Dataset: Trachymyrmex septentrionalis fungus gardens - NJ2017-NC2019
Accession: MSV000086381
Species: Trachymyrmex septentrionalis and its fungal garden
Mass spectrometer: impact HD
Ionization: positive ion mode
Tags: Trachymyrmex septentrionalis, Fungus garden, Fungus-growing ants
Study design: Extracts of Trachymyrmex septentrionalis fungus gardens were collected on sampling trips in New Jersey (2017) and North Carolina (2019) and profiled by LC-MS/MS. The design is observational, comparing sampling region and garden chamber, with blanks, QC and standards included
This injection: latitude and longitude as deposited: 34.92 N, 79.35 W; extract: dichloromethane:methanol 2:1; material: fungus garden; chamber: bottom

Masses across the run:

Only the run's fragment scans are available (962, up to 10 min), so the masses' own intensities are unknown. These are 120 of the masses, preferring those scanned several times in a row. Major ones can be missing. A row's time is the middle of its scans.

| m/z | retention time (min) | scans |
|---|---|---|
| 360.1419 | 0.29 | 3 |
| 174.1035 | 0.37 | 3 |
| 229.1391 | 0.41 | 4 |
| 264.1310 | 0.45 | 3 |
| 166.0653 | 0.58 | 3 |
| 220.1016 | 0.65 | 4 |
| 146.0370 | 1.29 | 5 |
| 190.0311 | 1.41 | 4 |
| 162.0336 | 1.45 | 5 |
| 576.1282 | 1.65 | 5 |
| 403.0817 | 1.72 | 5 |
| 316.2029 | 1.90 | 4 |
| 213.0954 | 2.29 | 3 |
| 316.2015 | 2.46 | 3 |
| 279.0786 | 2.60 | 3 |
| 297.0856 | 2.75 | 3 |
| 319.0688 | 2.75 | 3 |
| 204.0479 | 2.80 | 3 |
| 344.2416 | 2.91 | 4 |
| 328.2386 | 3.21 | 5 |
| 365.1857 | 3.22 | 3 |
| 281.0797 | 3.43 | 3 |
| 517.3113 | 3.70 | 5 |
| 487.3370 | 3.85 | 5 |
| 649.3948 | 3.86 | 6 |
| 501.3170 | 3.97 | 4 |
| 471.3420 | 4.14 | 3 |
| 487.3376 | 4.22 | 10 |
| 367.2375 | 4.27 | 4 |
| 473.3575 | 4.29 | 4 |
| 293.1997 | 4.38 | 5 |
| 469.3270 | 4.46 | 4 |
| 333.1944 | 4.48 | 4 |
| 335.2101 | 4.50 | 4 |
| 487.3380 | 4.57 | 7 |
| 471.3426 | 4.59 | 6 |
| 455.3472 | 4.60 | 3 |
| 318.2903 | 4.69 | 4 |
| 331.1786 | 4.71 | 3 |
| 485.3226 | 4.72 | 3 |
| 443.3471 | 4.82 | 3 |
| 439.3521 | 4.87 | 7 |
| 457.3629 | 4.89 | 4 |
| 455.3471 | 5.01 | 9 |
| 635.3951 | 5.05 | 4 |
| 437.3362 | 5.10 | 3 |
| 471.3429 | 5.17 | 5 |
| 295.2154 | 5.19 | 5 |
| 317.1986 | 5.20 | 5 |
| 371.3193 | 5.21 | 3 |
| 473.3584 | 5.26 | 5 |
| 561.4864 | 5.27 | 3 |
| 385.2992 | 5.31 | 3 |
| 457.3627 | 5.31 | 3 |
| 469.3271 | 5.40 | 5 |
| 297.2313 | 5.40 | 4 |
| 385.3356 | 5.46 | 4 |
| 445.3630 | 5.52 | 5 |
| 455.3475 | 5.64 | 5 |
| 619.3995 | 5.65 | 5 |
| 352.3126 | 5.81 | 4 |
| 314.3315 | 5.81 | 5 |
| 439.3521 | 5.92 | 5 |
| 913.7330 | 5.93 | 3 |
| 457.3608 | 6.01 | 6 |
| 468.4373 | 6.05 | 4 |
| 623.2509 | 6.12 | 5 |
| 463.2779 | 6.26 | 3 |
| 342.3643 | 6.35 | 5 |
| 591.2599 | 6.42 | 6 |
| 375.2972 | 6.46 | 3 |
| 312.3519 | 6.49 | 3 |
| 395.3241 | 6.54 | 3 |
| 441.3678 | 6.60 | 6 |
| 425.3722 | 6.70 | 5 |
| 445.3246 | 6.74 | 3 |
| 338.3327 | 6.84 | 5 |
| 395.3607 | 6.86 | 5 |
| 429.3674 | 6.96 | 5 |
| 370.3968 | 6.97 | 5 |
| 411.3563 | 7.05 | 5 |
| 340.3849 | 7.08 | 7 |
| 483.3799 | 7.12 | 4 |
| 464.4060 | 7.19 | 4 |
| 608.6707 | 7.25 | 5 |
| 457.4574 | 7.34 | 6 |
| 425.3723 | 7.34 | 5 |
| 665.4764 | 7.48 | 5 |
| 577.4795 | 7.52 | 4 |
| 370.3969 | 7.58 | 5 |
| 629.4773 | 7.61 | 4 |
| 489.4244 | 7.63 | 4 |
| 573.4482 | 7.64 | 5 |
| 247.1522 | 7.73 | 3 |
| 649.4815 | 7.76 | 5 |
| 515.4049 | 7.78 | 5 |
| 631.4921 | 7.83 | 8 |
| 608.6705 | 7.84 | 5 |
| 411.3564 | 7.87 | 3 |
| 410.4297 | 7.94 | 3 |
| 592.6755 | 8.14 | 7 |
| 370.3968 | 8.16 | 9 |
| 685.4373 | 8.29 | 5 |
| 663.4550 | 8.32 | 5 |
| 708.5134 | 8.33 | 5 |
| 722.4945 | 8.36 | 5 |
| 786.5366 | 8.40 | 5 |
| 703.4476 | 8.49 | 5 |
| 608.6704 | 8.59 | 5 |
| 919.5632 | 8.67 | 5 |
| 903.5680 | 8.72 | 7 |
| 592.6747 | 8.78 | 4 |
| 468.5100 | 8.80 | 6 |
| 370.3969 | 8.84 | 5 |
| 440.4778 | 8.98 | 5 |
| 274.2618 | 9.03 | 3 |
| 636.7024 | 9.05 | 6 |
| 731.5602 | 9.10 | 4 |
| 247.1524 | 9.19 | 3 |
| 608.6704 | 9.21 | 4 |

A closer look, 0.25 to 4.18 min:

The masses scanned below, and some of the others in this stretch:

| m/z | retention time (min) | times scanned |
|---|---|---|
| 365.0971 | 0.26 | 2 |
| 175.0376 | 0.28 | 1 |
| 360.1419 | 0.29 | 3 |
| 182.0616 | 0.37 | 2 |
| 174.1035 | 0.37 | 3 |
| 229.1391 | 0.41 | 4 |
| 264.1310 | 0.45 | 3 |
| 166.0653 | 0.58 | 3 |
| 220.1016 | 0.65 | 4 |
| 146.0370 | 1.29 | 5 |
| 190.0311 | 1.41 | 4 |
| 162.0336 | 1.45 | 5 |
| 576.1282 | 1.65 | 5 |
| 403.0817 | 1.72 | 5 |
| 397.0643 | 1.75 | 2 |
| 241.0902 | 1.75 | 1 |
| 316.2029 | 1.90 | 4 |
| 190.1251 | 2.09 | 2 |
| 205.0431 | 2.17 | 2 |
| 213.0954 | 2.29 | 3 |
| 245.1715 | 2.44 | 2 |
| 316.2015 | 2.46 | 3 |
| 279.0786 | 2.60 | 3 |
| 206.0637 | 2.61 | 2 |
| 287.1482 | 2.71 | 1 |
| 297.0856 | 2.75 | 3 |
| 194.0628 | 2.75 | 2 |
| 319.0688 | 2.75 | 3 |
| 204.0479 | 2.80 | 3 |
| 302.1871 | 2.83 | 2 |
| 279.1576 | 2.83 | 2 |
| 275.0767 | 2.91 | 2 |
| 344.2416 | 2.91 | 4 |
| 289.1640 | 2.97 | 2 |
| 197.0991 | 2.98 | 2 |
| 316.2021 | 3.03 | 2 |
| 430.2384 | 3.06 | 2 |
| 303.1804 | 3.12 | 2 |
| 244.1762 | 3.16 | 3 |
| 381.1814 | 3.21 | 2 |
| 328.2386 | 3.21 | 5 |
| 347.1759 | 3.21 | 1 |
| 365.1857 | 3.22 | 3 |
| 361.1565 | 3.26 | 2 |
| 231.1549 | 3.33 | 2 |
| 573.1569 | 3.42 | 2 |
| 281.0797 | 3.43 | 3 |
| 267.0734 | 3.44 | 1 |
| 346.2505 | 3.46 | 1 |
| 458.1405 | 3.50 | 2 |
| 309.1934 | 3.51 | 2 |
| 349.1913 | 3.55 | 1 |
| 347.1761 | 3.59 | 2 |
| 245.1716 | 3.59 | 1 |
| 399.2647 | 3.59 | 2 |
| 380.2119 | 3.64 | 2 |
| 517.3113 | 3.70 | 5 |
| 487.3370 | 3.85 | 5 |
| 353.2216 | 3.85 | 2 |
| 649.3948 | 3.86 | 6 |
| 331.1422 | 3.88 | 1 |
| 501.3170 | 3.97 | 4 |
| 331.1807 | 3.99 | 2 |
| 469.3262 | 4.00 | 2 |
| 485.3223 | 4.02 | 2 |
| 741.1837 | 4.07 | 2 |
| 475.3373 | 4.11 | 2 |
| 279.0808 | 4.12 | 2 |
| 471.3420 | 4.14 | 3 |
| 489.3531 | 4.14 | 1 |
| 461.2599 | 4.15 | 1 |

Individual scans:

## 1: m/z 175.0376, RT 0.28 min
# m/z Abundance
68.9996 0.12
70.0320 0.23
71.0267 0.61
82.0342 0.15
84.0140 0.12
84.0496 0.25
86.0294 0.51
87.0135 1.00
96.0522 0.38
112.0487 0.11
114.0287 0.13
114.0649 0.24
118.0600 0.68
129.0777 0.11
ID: No confident match or formula.

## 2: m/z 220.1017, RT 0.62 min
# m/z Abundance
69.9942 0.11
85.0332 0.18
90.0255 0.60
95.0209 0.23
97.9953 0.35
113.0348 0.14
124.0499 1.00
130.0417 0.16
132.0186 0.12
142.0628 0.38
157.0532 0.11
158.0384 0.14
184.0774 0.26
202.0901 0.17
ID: Losses from the precursor: H2O to 202.0901.

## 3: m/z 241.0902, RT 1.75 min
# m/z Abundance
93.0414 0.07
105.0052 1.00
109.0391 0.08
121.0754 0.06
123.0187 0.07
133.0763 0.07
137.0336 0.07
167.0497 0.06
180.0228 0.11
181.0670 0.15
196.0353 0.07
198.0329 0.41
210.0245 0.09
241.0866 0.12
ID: Unassigned.

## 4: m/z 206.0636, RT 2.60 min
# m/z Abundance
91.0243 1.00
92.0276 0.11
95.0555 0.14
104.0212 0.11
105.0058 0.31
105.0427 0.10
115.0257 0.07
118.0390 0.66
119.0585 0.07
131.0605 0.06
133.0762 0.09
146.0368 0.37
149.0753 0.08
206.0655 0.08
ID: Small ions: 131.0605 C8H7N2+.

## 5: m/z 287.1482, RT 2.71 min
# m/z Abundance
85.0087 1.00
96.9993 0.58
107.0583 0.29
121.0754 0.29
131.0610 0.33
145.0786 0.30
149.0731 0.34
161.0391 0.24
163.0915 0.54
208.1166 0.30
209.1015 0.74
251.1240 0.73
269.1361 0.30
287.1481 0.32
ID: Losses from the precursor: H2O to 269.1361, C6H6 to 209.1015.

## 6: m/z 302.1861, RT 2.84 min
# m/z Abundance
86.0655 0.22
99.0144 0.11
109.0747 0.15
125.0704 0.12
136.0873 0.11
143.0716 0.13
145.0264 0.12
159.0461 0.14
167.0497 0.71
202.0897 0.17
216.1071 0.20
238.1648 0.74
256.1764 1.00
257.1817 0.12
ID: Small ions: 136.0873 C7H10N3+, 125.0704 C6H9N2O+.

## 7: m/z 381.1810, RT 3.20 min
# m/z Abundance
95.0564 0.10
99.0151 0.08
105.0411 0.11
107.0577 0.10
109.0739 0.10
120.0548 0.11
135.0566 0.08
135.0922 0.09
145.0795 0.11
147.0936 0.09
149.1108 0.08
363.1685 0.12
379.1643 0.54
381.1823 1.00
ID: Ion formula C22H25N2O4+; adduct and structure open. This scan alone may not settle the call.

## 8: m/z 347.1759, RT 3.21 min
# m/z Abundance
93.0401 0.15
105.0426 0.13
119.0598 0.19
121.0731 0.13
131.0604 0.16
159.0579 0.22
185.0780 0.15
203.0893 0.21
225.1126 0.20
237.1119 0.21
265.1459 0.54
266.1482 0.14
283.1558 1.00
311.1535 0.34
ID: Tentative composition C22H23N2O2+. Another ion of the same compound would help confirm this.

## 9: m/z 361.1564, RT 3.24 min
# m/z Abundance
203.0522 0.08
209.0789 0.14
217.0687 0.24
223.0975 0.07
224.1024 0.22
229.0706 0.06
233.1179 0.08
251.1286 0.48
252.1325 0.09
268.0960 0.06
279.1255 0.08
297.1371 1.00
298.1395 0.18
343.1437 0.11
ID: C19H22FN2O4+; most likely C19H21FN2O4 as [M+H]+. No structure assigned. This scan alone may not settle the call.
Possible structures for C19H21FN2O4 [M+H]+ (probability): nadifloxacin, CC1CCc2c(N3CCC(O)CC3)c(F)cc3c(=O)c(C(=O)O)cn1c23, p=25%; CC1C(=O)Cc2c(N3CCC(O)CC3)c(F)cc3c2N1C=CC3C(=O)O, p=5%; not listed, p=70%
Assigned peaks: m/z 223.0975 C12H15O4+; m/z 251.1286 C14H19O4+; m/z 268.0960 C16H14NO3+; m/z 297.1371 C15H20FNO4+•

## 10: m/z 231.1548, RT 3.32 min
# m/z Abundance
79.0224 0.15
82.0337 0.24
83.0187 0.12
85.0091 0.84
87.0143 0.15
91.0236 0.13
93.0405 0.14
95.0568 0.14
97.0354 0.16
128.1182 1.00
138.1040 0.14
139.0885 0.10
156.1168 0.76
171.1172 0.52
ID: Small ions: 128.1182 C6H14N3+.

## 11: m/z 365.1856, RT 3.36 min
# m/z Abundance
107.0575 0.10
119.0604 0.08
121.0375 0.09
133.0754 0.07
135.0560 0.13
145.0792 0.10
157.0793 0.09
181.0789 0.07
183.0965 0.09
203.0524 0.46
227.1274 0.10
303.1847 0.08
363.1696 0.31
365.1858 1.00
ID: Tentative composition C22H25N2O3+. This scan alone may not settle the call.

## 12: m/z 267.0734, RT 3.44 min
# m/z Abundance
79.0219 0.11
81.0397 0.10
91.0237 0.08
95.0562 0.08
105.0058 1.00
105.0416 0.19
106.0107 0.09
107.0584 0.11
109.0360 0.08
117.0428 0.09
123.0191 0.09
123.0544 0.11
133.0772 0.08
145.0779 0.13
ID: Small ions: 123.0191 C5H3N2O2+.

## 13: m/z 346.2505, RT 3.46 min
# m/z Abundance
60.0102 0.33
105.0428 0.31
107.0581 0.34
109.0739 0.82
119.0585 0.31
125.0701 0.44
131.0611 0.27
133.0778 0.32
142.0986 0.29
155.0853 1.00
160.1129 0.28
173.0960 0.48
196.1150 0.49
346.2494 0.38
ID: Small ions: 155.0853 C12H11+.

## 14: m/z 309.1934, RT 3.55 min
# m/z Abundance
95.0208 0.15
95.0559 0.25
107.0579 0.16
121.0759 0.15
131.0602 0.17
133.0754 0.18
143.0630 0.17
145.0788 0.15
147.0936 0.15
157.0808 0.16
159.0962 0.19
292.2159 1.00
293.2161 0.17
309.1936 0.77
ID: Small ions: 131.0602 C8H7N2+, 121.0759 C7H9N2+.

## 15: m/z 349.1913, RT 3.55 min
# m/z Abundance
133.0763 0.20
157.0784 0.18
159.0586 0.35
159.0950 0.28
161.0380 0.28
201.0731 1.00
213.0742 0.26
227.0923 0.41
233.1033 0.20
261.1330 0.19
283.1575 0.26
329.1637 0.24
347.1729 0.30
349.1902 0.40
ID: Tentative composition C22H25N2O2+. Another ion of the same compound would help confirm this. Some main peaks are unassigned, so the spectrum may be mixed.

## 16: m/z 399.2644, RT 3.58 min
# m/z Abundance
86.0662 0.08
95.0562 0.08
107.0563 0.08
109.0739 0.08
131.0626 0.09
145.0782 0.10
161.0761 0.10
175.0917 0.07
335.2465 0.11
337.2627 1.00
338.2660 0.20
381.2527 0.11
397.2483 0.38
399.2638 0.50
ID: Tentative composition C24H35N2O3+. This scan alone may not settle the call.

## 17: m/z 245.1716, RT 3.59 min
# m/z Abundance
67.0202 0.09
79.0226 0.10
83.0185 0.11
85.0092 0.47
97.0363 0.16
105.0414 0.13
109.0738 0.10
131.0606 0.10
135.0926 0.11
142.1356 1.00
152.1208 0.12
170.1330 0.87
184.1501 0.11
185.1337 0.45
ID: Unknown.

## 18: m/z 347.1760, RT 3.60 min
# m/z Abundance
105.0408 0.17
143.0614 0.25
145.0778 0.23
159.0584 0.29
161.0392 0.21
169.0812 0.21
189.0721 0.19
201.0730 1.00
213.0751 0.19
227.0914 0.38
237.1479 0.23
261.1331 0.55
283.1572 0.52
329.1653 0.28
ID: Tentative composition C22H23N2O2+. Another ion of the same compound would help confirm this. Some main peaks are unassigned, so the spectrum may be mixed.

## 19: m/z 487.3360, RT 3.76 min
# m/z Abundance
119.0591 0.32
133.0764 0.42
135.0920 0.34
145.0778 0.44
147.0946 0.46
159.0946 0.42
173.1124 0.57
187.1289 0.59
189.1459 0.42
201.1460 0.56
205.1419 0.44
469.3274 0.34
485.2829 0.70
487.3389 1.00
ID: Small ions: 135.0920 C8H11N2+.

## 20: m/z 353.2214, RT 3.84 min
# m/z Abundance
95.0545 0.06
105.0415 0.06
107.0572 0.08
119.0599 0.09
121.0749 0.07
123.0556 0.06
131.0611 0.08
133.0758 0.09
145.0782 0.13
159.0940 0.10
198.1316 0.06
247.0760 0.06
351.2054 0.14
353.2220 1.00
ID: Small ions: 123.0556 C6H7N2O+, 119.0599 C7H7N2+.

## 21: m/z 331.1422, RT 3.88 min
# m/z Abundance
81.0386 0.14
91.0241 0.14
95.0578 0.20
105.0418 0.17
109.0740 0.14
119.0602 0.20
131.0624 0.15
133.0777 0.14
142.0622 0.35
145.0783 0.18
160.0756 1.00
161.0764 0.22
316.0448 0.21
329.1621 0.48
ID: Small ions: 119.0602 C7H7N2+.

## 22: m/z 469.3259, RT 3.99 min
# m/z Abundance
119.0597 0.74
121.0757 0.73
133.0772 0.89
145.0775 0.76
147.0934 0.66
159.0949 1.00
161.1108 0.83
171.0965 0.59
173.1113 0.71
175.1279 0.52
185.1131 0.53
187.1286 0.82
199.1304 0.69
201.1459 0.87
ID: Small ions: 121.0757 C7H9N2+.

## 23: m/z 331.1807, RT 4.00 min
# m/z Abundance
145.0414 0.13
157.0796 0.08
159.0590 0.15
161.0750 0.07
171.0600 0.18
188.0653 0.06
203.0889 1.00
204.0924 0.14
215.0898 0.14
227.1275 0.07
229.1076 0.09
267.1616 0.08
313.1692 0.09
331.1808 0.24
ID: Candidate ion formulas, none certain: C14H27N4O3S+, score 0.69. The first would be C14H26N4O3S as [M+H]+. Under C14H27N4O3S+: fragment formulas: 313.1692 C14H25N4O2S+, 161.0750 C6H13N2OS+, 159.0590 C6H11N2OS+, 157.0796 C7H13N2S+.

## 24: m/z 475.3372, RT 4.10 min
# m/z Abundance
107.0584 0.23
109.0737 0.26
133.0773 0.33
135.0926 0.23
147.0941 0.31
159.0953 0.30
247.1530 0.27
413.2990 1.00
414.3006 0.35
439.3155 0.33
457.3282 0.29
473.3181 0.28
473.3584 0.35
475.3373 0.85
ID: Losses from the precursor: 2 H2O to 439.3155.

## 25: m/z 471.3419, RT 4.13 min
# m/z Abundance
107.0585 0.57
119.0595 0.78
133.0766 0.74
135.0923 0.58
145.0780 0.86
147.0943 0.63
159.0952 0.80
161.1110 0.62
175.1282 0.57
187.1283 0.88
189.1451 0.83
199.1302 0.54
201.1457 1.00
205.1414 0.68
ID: Unknown.

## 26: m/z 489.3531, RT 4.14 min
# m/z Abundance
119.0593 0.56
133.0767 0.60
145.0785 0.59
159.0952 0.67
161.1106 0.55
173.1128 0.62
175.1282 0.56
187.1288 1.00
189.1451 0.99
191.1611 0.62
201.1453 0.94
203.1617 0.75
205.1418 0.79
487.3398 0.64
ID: No annotation.

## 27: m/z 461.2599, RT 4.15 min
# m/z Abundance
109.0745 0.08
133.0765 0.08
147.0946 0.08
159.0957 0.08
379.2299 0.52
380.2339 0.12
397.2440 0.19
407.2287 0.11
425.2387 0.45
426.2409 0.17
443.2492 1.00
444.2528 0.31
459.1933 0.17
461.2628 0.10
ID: Losses from the precursor: H2O to 443.2492, 2 H2O to 425.2387, CH2O2 + H2O to 397.2440.

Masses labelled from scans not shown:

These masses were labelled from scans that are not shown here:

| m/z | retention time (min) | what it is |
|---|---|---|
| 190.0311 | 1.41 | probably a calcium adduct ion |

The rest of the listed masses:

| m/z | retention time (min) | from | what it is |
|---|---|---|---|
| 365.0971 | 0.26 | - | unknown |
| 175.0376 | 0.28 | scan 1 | unknown |
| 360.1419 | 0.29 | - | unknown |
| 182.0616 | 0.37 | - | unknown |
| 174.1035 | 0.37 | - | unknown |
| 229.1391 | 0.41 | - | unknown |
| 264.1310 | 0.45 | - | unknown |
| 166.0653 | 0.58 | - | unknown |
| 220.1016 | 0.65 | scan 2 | unknown |
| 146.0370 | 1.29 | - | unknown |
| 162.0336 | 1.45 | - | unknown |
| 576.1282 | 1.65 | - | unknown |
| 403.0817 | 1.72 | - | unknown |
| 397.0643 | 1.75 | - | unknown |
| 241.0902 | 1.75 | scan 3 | unknown |
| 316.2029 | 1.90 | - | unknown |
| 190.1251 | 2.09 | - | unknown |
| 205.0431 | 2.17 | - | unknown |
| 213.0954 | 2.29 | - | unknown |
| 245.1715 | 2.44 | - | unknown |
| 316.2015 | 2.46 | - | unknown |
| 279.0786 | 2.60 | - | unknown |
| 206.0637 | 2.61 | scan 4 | unknown |
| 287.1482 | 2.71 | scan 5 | unknown |
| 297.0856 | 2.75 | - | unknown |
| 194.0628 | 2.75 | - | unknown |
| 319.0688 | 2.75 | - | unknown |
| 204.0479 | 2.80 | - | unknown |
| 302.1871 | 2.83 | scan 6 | unknown |
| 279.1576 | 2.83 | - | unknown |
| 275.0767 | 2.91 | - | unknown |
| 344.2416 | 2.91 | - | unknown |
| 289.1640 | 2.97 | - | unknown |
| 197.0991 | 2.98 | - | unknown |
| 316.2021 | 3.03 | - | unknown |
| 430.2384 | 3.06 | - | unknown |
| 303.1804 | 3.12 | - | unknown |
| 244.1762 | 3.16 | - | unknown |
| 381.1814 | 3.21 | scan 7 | probably C22H25N2O4+ |
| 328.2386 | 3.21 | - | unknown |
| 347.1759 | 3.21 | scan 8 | tentatively C22H23N2O2+ |
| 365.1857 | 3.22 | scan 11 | tentatively C22H25N2O3+ |
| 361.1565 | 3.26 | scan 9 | probably C19H21FN2O4 [M+H]+ |
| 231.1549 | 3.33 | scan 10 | unknown |
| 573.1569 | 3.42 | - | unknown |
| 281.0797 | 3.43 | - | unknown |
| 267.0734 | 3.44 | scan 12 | unknown |
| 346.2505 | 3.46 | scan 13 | unknown |
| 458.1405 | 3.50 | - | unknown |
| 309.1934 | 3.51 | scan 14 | unknown |
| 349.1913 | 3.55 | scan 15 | tentatively C22H25N2O2+ (the spectrum may be mixed) |
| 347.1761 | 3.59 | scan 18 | tentatively C22H23N2O2+ (the spectrum may be mixed) |
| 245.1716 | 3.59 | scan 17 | unknown |
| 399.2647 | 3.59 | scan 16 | tentatively C24H35N2O3+ |
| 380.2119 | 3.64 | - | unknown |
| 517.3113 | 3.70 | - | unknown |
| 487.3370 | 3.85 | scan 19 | unknown |
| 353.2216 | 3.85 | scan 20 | unknown |
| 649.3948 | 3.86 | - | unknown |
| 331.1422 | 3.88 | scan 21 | unknown |
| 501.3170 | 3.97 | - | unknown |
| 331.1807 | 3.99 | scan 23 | unknown |
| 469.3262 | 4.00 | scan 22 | unknown |
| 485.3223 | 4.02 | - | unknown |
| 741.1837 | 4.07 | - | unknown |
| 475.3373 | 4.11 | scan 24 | unknown |
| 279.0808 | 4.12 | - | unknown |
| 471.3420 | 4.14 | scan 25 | unknown |
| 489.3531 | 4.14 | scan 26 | unknown |
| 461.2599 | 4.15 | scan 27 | unknown |